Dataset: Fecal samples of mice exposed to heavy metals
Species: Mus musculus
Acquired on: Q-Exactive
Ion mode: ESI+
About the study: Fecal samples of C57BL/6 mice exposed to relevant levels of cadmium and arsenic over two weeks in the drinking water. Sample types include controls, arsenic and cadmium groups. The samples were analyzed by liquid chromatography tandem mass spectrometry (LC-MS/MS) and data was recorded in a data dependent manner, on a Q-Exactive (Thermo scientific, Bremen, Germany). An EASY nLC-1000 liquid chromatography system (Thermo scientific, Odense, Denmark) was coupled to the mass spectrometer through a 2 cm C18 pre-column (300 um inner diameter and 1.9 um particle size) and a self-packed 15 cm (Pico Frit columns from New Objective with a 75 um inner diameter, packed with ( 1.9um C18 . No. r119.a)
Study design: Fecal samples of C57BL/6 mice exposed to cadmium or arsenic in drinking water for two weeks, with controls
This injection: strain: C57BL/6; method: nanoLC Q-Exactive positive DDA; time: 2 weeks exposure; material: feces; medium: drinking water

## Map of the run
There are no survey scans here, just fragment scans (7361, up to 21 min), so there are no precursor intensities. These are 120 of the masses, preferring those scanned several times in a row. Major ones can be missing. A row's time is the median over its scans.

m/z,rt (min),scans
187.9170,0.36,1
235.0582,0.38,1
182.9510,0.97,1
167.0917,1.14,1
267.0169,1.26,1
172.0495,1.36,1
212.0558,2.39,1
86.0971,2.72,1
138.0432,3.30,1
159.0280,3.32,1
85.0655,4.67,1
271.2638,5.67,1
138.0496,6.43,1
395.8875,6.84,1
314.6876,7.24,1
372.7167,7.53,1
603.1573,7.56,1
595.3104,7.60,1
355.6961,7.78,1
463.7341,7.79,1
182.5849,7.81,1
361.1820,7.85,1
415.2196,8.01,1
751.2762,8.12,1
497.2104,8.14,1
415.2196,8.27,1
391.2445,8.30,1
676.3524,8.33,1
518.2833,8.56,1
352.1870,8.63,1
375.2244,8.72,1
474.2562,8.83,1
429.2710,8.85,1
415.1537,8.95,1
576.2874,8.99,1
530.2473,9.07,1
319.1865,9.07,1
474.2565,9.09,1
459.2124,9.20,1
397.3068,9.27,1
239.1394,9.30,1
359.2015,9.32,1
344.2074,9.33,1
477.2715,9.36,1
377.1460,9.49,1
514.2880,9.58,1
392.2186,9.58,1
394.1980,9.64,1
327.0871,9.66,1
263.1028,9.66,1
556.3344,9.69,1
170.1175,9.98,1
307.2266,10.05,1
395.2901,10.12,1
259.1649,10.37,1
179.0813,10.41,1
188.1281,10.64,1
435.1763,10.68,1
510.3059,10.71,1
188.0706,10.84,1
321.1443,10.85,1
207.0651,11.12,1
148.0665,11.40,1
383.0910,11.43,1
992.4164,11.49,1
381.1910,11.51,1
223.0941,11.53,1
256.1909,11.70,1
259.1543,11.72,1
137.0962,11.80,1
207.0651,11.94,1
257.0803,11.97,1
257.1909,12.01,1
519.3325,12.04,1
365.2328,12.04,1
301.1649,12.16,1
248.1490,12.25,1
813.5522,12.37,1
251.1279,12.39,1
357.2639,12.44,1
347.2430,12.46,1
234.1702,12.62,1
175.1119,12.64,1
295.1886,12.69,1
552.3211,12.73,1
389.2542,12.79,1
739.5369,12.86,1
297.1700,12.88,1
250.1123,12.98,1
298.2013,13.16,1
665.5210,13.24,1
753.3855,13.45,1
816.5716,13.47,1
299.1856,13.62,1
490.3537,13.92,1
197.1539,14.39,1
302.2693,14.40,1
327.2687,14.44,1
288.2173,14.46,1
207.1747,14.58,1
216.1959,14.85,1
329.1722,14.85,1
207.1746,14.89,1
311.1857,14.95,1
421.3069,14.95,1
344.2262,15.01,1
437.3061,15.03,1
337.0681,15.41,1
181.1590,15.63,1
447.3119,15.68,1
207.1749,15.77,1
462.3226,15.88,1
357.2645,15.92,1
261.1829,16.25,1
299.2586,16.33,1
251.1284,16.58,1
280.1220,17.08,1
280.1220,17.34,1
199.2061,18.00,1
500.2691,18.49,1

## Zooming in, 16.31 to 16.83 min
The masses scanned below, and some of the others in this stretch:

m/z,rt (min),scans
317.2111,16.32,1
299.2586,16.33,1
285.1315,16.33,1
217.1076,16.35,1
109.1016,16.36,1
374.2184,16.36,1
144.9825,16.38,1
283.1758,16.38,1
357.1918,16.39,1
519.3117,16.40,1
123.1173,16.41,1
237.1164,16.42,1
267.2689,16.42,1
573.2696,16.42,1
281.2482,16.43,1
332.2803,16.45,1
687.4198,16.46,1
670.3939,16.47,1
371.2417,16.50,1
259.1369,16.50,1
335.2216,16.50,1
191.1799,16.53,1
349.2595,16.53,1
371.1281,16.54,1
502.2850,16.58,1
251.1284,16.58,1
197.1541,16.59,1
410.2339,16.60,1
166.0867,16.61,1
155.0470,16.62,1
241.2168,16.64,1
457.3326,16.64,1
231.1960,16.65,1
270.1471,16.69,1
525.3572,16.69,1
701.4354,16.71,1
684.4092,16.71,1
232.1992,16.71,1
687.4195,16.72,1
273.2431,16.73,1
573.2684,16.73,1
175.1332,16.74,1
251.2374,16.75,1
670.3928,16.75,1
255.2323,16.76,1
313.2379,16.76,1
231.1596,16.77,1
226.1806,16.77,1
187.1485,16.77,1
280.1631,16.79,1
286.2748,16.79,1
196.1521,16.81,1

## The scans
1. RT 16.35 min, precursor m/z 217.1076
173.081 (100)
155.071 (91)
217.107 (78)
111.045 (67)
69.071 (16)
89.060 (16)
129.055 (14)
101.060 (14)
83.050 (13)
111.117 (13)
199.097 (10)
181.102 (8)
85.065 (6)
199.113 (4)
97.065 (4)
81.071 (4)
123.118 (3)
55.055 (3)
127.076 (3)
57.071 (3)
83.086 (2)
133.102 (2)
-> Tentatively Lactone G (AA-DEG), O=C1CCCCC(=O)OCCOCCO1 (C10H16O5, [M+H]+).
Ranked candidates for C10H16O5 [M+H]+:
- 0.61 Lactone G (AA-DEG), O=C1CCCCC(=O)OCCOCCO1
- 0.39 not listed
Assigned peaks:
- m/z 69.071 C5H9+
- m/z 83.050 C5H7O+
- m/z 85.065 C5H9O+
- m/z 89.060 C4H9O2+
- m/z 101.060 C5H9O2+
- m/z 111.045 C6H7O2+
- m/z 111.117 C8H15+
- m/z 129.055 C6H9O3+
- m/z 155.071 C8H11O3+
- m/z 173.081 C8H13O4+
- m/z 199.097 C10H15O4+
- m/z 217.107 precursor

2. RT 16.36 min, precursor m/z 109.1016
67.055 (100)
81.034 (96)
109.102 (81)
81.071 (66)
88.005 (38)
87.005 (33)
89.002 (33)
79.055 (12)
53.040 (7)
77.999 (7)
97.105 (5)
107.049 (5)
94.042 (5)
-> The ion is C8H13+.

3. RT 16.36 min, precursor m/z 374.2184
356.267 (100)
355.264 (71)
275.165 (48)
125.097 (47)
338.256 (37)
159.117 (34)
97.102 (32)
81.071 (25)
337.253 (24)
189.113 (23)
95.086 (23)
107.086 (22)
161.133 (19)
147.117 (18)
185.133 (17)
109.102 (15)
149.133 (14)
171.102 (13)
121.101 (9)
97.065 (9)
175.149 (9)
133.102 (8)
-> Low-mass fragments fit 161.133 C12H17+, 159.117 C12H15+, 149.133 C11H17+, 147.117 C11H15+, 133.102 C10H13+, 125.097 C8H13O+, 121.101 C9H13+, 109.102 C8H13+, 107.086 C8H11+, 97.102 C7H13+, 97.065 C6H9O+, 95.086 C7H11+, 81.071 C6H9+. Formula: undetermined. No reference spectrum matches.

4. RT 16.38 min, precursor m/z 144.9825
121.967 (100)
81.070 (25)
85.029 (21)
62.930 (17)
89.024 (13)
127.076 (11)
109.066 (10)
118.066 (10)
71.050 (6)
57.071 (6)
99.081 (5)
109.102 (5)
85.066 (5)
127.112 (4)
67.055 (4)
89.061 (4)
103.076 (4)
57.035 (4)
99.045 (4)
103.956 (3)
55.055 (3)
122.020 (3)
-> Tentative composition C5H2N2NaS+. This spectrum alone may not be enough to confirm it. Much of the strong signal is not assigned to this ion.

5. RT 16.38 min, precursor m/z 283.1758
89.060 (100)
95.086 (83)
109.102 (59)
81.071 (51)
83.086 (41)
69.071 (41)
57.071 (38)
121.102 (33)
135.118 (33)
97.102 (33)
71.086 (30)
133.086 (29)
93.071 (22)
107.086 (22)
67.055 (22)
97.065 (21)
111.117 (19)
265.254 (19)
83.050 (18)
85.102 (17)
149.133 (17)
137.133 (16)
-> Likely formula C12H26O7 ([M+H]+, ion C12H27O7+).
Ranked candidates for C12H26O7 [M+H]+:
- 0.29 Hexaethylene glycol, OCCOCCOCCOCCOCCOCCO
- 0.71 not listed
Assigned peaks:
- m/z 57.071 C4H9+
- m/z 67.055 C5H7+
- m/z 69.071 C5H9+
- m/z 71.086 C5H11+
- m/z 81.071 C6H9+
- m/z 83.050 C5H7O+
- m/z 83.086 C6H11+
- m/z 85.102 C6H13+
- m/z 89.060 C4H9O2+
- m/z 93.071 C7H9+
- m/z 95.086 C7H11+
- m/z 97.065 C6H9O+
- m/z 97.102 C7H13+
- m/z 107.086 C8H11+
- m/z 109.102 C8H13+
- m/z 111.117 C8H15+
- m/z 121.102 C9H13+
- m/z 133.086 C6H13O3+
- m/z 135.118 C10H15+
- m/z 137.133 C10H17+
- m/z 149.133 C11H17+

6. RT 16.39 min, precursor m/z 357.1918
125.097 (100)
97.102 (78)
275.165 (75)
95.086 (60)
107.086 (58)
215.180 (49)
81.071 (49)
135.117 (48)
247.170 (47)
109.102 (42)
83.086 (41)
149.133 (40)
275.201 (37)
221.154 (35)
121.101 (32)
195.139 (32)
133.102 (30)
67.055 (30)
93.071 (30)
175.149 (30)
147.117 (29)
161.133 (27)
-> Neutral losses: C6H10O5 to 195.139. Ranked ion formulas (unconfirmed): C18H29O7+ 0.86; C19H25N4O3+ 0.09. If right, neutral C18H28O7, [M+H]+. Under C18H29O7+: peaks explained: 275.165 C17H23O3+, 247.170 C16H23O2+, 221.154 C14H21O2+, 215.180 C16H23+, 195.139 C12H19O2+, 175.149 C13H19+, 161.133 C12H17+, 149.133 C11H17+, 147.117 C11H15+, 135.117 C10H15+, 133.102 C10H13+, 125.097 C8H13O+, 121.101 C9H13+, 109.102 C8H13+, 107.086 C8H11+, 97.102 C7H13+, 95.086 C7H11+, 93.071 C7H9+, 83.086 C6H11+, 81.071 C6H9+, 67.055 C5H7+. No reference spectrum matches.

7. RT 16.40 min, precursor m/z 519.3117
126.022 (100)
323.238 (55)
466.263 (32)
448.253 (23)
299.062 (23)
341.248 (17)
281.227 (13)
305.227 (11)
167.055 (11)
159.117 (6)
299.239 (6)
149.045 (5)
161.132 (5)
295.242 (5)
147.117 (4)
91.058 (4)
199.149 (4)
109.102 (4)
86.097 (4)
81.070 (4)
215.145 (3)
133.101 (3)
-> Likely formula C25H43NO7S ([M+NH4]+, ion C25H47N2O7S+).
Ranked candidates for C25H43NO7S [M+NH4]+:
- 0.10 CC(CC(=O)NCCS(=O)(=O)O)C1CCC2C3C(O)C(O)C4CC(O)CCC4(C)C3CCC12C (in silico)
- 0.08 CC(CC(=O)NCCS(=O)(=O)O)C1CCC2C3C(O)CC4CC(O)CCC4(C)C3CC(O)C12C
- 0.82 not listed
Assigned peaks:
- m/z 91.058 C4H11S+
- m/z 109.102 C8H13+
- m/z 126.022 C2H8NO3S+
- m/z 147.117 C11H15+
- m/z 149.045 C5H9O5+
- m/z 159.117 C12H15+
- m/z 161.132 C12H17+
- m/z 167.055 C5H11O6+
- m/z 199.149 C15H19+
- m/z 281.227 C21H29+
- m/z 295.242 C22H31+
- m/z 341.248 C23H33O2+
- m/z 448.253 C25H38NO4S+
- m/z 466.263 C25H40NO5S+

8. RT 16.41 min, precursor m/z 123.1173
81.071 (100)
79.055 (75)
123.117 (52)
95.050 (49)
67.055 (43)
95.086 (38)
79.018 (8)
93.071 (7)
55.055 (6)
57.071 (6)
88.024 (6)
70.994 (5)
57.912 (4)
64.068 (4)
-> The ion is C9H15+. A better scan would help confirm this.
Assigned peaks:
- m/z 55.055 C4H7+
- m/z 57.071 C4H9+
- m/z 67.055 C5H7+
- m/z 79.055 C6H7+
- m/z 81.071 C6H9+
- m/z 93.071 C7H9+
- m/z 95.086 C7H11+
- m/z 123.117 precursor

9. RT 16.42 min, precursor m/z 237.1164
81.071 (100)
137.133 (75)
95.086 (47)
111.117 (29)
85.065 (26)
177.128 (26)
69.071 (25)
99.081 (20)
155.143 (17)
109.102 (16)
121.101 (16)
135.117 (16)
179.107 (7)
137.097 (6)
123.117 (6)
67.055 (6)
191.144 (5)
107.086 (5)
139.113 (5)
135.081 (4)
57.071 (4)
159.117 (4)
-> Low-mass fragments fit 135.117 C10H15+, 123.117 C9H15+, 121.101 C9H13+, 111.117 C8H15+, 109.102 C8H13+, 99.081 C6H11O+, 95.086 C7H11+, 85.065 C5H9O+, 81.071 C6H9+, 69.071 C5H9+, 67.055 C5H7+. Ranked ion formulas (unconfirmed): C10H21O4S+ 0.42. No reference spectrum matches.

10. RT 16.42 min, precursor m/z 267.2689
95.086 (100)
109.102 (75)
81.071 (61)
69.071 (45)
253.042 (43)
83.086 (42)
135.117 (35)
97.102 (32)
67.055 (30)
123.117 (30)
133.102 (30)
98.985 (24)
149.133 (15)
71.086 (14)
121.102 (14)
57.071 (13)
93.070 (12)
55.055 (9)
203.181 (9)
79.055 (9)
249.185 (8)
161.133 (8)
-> A weak lead: FOH 18:2, C18H34O, [M+H]+.
Assigned peaks:
- m/z 55.055 C4H7+
- m/z 57.071 C4H9+
- m/z 67.055 C5H7+
- m/z 69.071 C5H9+
- m/z 71.086 C5H11+
- m/z 79.055 C6H7+
- m/z 81.071 C6H9+
- m/z 83.086 C6H11+
- m/z 93.070 C7H9+
- m/z 95.086 C7H11+
- m/z 97.102 C7H13+
- m/z 109.102 C8H13+
- m/z 121.102 C9H13+
- m/z 123.117 C9H15+
- m/z 135.117 C10H15+

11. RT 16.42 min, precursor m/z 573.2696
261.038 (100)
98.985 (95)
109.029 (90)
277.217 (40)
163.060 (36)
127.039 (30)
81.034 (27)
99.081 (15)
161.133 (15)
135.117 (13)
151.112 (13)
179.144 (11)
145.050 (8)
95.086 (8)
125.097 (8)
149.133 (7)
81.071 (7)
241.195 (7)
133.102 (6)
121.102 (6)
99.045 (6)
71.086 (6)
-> Low-mass fragments fit 161.133 C12H17+, 149.133 C11H17+, 135.117 C10H15+, 133.102 C10H13+, 125.097 C8H13O+, 121.102 C9H13+, 109.029 C6H5O2+, 99.081 C6H11O+, 99.045 C5H7O2+, 95.086 C7H11+, 81.071 C6H9+, 81.034 C5H5O+, 71.086 C5H11+. Formula: undetermined. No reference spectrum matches.

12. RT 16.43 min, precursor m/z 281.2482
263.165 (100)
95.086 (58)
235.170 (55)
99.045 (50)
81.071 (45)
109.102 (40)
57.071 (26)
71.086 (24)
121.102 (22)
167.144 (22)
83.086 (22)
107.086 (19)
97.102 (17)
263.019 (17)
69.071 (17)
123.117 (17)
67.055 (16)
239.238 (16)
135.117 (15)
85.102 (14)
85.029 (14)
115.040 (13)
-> The ion is C18H33O2+.
Assigned peaks:
- m/z 57.071 C4H9+
- m/z 67.055 C5H7+
- m/z 69.071 C5H9+
- m/z 71.086 C5H11+
- m/z 81.071 C6H9+
- m/z 83.086 C6H11+
- m/z 85.029 C4H5O2+
- m/z 85.102 C6H13+
- m/z 95.086 C7H11+
- m/z 97.102 C7H13+
- m/z 99.045 C5H7O2+
- m/z 107.086 C8H11+
- m/z 109.102 C8H13+
- m/z 121.102 C9H13+
- m/z 123.117 C9H15+
- m/z 135.117 C10H15+
- m/z 167.144 C11H19O+
- m/z 239.238 C16H31O+

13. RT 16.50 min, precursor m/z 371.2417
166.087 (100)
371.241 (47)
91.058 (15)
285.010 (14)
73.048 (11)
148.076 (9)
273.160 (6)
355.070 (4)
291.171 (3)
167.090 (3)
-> Likely siloxane background ion. A better scan would help confirm this.

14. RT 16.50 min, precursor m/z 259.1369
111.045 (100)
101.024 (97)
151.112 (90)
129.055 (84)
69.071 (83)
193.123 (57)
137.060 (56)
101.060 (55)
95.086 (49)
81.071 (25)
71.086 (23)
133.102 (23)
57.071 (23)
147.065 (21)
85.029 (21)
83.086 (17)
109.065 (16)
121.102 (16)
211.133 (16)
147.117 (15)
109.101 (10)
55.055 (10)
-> Ranked ion formulas (unconfirmed): C13H23O3S+ 0.80. Under C13H23O3S+: fragment formulas: 211.133 C12H19O3+, 193.123 C12H17O2+, 151.112 C10H15O+, 147.117 C11H15+, 137.060 C8H9O2+, 133.102 C10H13+, 129.055 C6H9O3+, 121.102 C9H13+, 111.045 C6H7O2+, 109.101 C8H13+, 109.065 C7H9O+, 101.060 C5H9O2+, 101.024 C4H5O3+, 95.086 C7H11+, 85.029 C4H5O2+, 83.086 C6H11+, 81.071 C6H9+, 71.086 C5H11+, 69.071 C5H9+, 57.071 C4H9+, 55.055 C4H7+. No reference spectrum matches.

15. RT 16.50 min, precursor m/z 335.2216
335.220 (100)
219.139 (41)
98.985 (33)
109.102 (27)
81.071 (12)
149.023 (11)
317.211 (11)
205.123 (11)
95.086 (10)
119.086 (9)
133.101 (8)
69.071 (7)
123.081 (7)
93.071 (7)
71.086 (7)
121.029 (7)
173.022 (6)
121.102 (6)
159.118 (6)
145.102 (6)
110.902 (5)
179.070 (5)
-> Neutral losses: H2O to 317.211. Low-mass fragments fit 159.118 C12H15+, 145.102 C11H13+, 133.101 C10H13+, 121.102 C9H13+, 119.086 C9H11+, 109.102 C8H13+, 95.086 C7H11+, 93.071 C7H9+, 81.071 C6H9+, 71.086 C5H11+, 69.071 C5H9+. Formula: undetermined. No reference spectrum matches.

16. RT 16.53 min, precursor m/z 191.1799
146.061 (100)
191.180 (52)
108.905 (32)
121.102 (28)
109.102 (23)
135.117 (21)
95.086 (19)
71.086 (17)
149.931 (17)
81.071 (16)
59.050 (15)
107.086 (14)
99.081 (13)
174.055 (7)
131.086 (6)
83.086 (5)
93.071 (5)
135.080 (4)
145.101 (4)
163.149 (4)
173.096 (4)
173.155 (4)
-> Tentative composition C14H23+.

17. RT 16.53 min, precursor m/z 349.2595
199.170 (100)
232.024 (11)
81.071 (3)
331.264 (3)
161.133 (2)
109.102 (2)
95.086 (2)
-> [M+H]+ of C18H36O6; a weak lead is 2-[2-[2-(2-hydroxyethoxy)ethoxy]ethoxy]ethyl decanoate, CCCCCCCCCC(=O)OCCOCCOCCOCCO or something close to it.
Ranked candidates for C18H36O6 [M+H]+:
- 0.31 2-[2-[2-(2-hydroxyethoxy)ethoxy]ethoxy]ethyl decanoate, CCCCCCCCCC(=O)OCCOCCOCCOCCO
- 0.69 not listed
Assigned peaks:
- m/z 199.170 C12H23O2+

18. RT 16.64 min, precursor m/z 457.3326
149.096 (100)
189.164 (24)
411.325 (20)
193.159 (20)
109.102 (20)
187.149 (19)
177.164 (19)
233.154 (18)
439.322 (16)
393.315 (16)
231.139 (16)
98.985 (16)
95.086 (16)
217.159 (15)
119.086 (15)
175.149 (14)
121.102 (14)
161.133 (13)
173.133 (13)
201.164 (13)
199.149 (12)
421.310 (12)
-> Likely formula C29H44O4 ([M+H]+, ion C29H45O4+).
Ranked candidates for C29H44O4 [M+H]+:
- 0.11 30-Norhederagenin, C=C1CCC2(C(=O)O)CCC3(C)C(=CCC4C5(C)CCC(O)C(C)(CO)C5CCC43C)C2C1
- 0.04 CC(C)=CCCC1=C2C(CC3(C)C2CC(O)C2C4(C)CCC(O)C(C)C4CCC23C)OC1=O
- 0.85 not listed
Assigned peaks:
- m/z 95.086 C7H11+
- m/z 109.102 C8H13+
- m/z 119.086 C9H11+
- m/z 121.102 C9H13+
- m/z 149.096 C10H13O+
- m/z 161.133 C12H17+
- m/z 173.133 C13H17+
- m/z 175.149 C13H19+
- m/z 177.164 C13H21+
- m/z 187.149 C14H19+
- m/z 189.164 C14H21+
- m/z 193.159 C13H21O+
- m/z 199.149 C15H19+
- m/z 201.164 C15H21+
- m/z 217.159 C15H21O+
- m/z 231.139 C15H19O2+
- m/z 233.154 C15H21O2+
- m/z 393.315 C28H41O+
- m/z 421.310 C29H41O2+
- m/z 439.322 C29H43O3+

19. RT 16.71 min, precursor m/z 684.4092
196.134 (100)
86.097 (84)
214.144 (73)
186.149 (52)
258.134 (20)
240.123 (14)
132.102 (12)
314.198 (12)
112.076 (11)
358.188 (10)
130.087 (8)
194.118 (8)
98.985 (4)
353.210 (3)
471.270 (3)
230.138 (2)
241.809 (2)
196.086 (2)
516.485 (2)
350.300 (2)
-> The ion is C34H58N3O11+.
Assigned peaks:
- m/z 86.097 C5H12N+
- m/z 112.076 C6H10NO+
- m/z 130.087 C6H12NO2+
- m/z 132.102 C6H14NO2+
- m/z 186.149 C10H20NO2+
- m/z 194.118 C11H16NO2+
- m/z 196.134 C11H18NO2+
- m/z 214.144 C11H20NO3+
- m/z 258.134 C12H20NO5+
- m/z 314.198 C16H28NO5+
- m/z 358.188 C17H28NO7+

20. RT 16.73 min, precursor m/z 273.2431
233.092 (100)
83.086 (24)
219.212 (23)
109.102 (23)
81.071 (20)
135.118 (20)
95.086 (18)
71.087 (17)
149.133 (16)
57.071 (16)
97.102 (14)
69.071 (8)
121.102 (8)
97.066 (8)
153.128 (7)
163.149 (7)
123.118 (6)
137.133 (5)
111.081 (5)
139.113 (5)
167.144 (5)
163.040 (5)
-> Likely formula C16H32O3 ([M+H]+, ion C16H33O3+).
Ranked candidates for C16H32O3 [M+H]+:
- 0.14 16-hydroxypalmitic acid, O=C(O)CCCCCCCCCCCCCCCO
- 0.86 not listed
Assigned peaks:
- m/z 57.071 C4H9+
- m/z 69.071 C5H9+
- m/z 71.087 C5H11+
- m/z 81.071 C6H9+
- m/z 83.086 C6H11+
- m/z 95.086 C7H11+
- m/z 97.066 C6H9O+
- m/z 97.102 C7H13+
- m/z 109.102 C8H13+
- m/z 111.081 C7H11O+
- m/z 121.102 C9H13+
- m/z 123.118 C9H15+
- m/z 135.118 C10H15+
- m/z 137.133 C10H17+
- m/z 139.113 C9H15O+
- m/z 149.133 C11H17+
- m/z 219.212 C16H27+

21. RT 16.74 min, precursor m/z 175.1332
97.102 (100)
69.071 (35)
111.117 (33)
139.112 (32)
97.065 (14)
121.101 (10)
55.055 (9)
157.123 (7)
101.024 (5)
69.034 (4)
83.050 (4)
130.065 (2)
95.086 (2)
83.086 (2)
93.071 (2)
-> Likely formula C9H18O3 ([M+H]+, ion C9H19O3+).
Ranked candidates for C9H18O3 [M+H]+:
- 0.06 Nonanoic acid, 3-hydroxy-, (S)-, CCCCCCC(O)CC(=O)O
- 0.05 3-hydroxy-4-methyloctanoic acid, CCCCC(C)C(O)CC(=O)O
- 0.89 not listed
Assigned peaks:
- m/z 55.055 C4H7+
- m/z 69.034 C4H5O+
- m/z 69.071 C5H9+
- m/z 97.065 C6H9O+
- m/z 97.102 C7H13+
- m/z 111.117 C8H15+
- m/z 121.101 C9H13+
- m/z 139.112 C9H15O+
- m/z 157.123 C9H17O2+

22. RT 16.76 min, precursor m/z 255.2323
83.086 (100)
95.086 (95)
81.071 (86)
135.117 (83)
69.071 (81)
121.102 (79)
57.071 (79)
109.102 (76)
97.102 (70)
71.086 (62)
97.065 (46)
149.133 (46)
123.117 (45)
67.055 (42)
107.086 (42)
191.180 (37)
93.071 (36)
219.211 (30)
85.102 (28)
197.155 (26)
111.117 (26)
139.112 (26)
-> The ion is C16H31O2+.
Assigned peaks:
- m/z 57.071 C4H9+
- m/z 67.055 C5H7+
- m/z 69.071 C5H9+
- m/z 71.086 C5H11+
- m/z 81.071 C6H9+
- m/z 83.086 C6H11+
- m/z 85.102 C6H13+
- m/z 93.071 C7H9+
- m/z 95.086 C7H11+
- m/z 97.065 C6H9O+
- m/z 97.102 C7H13+
- m/z 107.086 C8H11+
- m/z 109.102 C8H13+
- m/z 111.117 C8H15+
- m/z 121.102 C9H13+
- m/z 123.117 C9H15+
- m/z 135.117 C10H15+
- m/z 139.112 C9H15O+
- m/z 191.180 C14H23+
- m/z 197.155 C12H21O2+
- m/z 219.211 C16H27+

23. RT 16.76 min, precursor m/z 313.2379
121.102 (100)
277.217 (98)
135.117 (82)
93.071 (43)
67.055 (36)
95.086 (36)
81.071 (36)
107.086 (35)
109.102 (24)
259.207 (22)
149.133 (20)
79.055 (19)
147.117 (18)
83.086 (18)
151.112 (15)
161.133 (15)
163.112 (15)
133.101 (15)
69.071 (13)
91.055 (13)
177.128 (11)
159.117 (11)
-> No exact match. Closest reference: FA 18:2;O3 ([M+H-H2O]+ 311.2217), shifted by +2.0157 (+H2). That gives C18H33O4+. Suggests two more hydrogens (a reduced form). Treat the relationship as a lead only.
Assigned peaks:
- m/z 67.055 C5H7+
- m/z 69.071 C5H9+
- m/z 79.055 C6H7+
- m/z 81.071 C6H9+
- m/z 83.086 C6H11+
- m/z 91.055 C7H7+
- m/z 93.071 C7H9+
- m/z 95.086 C7H11+
- m/z 107.086 C8H11+
- m/z 109.102 C8H13+
- m/z 121.102 C9H13+
- m/z 133.101 C10H13+
- m/z 135.117 C10H15+
- m/z 147.117 C11H15+
- m/z 149.133 C11H17+
- m/z 151.112 C10H15O+
- m/z 159.117 C12H15+
- m/z 161.133 C12H17+
- m/z 163.112 C11H15O+
- m/z 259.207 C18H27O+
- m/z 277.217 C18H29O2+

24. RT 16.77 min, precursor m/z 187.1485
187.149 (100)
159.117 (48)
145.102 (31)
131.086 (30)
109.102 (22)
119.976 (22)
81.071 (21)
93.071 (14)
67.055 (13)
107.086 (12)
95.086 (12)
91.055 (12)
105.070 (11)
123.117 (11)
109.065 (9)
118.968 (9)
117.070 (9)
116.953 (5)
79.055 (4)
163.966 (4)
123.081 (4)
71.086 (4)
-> The ion is C14H19+.
Assigned peaks:
- m/z 67.055 C5H7+
- m/z 71.086 C5H11+
- m/z 79.055 C6H7+
- m/z 81.071 C6H9+
- m/z 91.055 C7H7+
- m/z 93.071 C7H9+
- m/z 95.086 C7H11+
- m/z 105.070 C8H9+
- m/z 107.086 C8H11+
- m/z 109.102 C8H13+
- m/z 117.070 C9H9+
- m/z 123.117 C9H15+
- m/z 131.086 C10H11+
- m/z 145.102 C11H13+
- m/z 159.117 C12H15+
- m/z 187.149 precursor

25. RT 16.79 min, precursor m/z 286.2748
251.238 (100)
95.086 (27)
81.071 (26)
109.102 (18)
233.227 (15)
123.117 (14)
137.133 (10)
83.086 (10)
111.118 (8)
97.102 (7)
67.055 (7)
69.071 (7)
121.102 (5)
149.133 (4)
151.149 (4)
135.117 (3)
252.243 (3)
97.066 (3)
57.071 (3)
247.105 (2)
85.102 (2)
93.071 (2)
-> Likely formula C17H32O2 ([M+NH4]+, ion C17H36NO2+).
Ranked candidates for C17H32O2 [M+NH4]+:
- 0.06 pentadec-14-enyl acetate, C=CCCCCCCCCCCCCCOC(C)=O
- 0.04 16-oxoheptadecanal, CC(=O)CCCCCCCCCCCCCCC=O
- 0.90 not listed
Assigned peaks:
- m/z 67.055 C5H7+
- m/z 69.071 C5H9+
- m/z 81.071 C6H9+
- m/z 83.086 C6H11+
- m/z 95.086 C7H11+
- m/z 97.102 C7H13+
- m/z 109.102 C8H13+
- m/z 111.118 C8H15+
- m/z 121.102 C9H13+
- m/z 123.117 C9H15+
- m/z 137.133 C10H17+
- m/z 149.133 C11H17+
- m/z 151.149 C11H19+
- m/z 233.227 C17H29+
- m/z 251.238 C17H31O+

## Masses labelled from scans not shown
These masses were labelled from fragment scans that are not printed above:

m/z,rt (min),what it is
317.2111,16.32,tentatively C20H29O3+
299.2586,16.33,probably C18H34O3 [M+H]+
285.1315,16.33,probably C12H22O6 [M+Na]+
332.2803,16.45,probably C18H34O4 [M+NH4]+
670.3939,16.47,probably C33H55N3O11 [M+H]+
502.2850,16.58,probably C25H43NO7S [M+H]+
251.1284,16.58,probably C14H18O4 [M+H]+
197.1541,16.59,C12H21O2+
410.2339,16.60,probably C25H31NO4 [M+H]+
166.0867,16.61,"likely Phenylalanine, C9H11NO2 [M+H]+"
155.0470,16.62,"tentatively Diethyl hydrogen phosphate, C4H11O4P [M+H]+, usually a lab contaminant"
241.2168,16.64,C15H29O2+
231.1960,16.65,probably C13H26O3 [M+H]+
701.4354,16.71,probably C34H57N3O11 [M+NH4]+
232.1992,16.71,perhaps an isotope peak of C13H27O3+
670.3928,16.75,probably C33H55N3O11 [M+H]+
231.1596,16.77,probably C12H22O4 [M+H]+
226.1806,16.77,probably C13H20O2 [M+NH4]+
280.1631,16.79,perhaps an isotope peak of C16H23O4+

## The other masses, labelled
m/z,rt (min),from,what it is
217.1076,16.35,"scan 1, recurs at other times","tentatively Lactone G (AA-DEG), C10H16O5 [M+H]+, usually a lab contaminant (perhaps background, or a peak's tail)"
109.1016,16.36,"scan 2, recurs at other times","probably C8H13+ (perhaps background, or a peak's tail)"
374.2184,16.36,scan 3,not assigned
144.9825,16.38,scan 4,tentatively C5H2N2NaS+ (the spectrum may be mixed)
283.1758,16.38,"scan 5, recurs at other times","probably C12H26O7 [M+H]+ (perhaps background, or a peak's tail)"
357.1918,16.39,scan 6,not assigned
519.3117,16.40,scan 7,probably C25H43NO7S [M+NH4]+
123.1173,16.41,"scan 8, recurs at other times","probably C9H15+ (perhaps background, or a peak's tail)"
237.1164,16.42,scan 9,not assigned
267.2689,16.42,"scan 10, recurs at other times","tentatively FOH 18:2, C18H34O [M+H]+ (perhaps background, or a peak's tail)"
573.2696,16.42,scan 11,not assigned
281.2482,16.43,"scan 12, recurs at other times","C18H33O2+ (perhaps background, or a peak's tail)"
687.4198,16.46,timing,probably [M+NH4]+ of the molecule that gives 670.3939 (C33H55N3O11)
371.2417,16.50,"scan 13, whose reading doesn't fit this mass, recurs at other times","not assigned (perhaps background, or a peak's tail)"
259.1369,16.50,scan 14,not assigned
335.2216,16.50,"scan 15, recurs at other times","not assigned (perhaps background, or a peak's tail)"
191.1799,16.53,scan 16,tentatively C14H23+
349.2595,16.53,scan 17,"tentatively 2-[2-[2-(2-hydroxyethoxy)ethoxy]ethoxy]ethyl decanoate or an isomer, C18H36O6 [M+H]+, usually a lab contaminant"
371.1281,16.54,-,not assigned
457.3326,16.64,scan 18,probably C29H44O4 [M+H]+
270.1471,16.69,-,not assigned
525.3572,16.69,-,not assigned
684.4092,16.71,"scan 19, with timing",probably [M+H]+ of the molecule that gives 701.4354 (C34H57N3O11)
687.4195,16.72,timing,probably [M+NH4]+ of the molecule that gives 670.3928 (C33H55N3O11)
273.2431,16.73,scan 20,probably C16H32O3 [M+H]+
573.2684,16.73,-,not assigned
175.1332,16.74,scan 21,probably C9H18O3 [M+H]+
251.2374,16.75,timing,probably [M+H-H2O]+ of the molecule that gives 286.2748 (C17H32O2)
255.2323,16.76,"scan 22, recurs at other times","C16H31O2+ (perhaps background, or a peak's tail)"
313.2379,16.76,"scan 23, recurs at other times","C18H33O4+ (perhaps background, or a peak's tail)"
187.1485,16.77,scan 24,C14H19+
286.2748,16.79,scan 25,probably C17H32O2 [M+NH4]+
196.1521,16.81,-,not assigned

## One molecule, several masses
- At 16.47 min, 2 masses probably come from one molecule, C33H55N3O11: 670.3939 [M+H]+ and 687.4198 [M+NH4]+.
- At 16.71 min, 2 masses probably come from one molecule, C34H57N3O11: 701.4354 [M+NH4]+ and 684.4092 [M+H]+.
- At 16.75 min, 2 masses probably come from one molecule, C33H55N3O11: 670.3928 [M+H]+ and 687.4195 [M+NH4]+.
- At 16.79 min, 2 masses probably come from one molecule, C17H32O2: 286.2748 [M+NH4]+ and 251.2374 [M+H-H2O]+.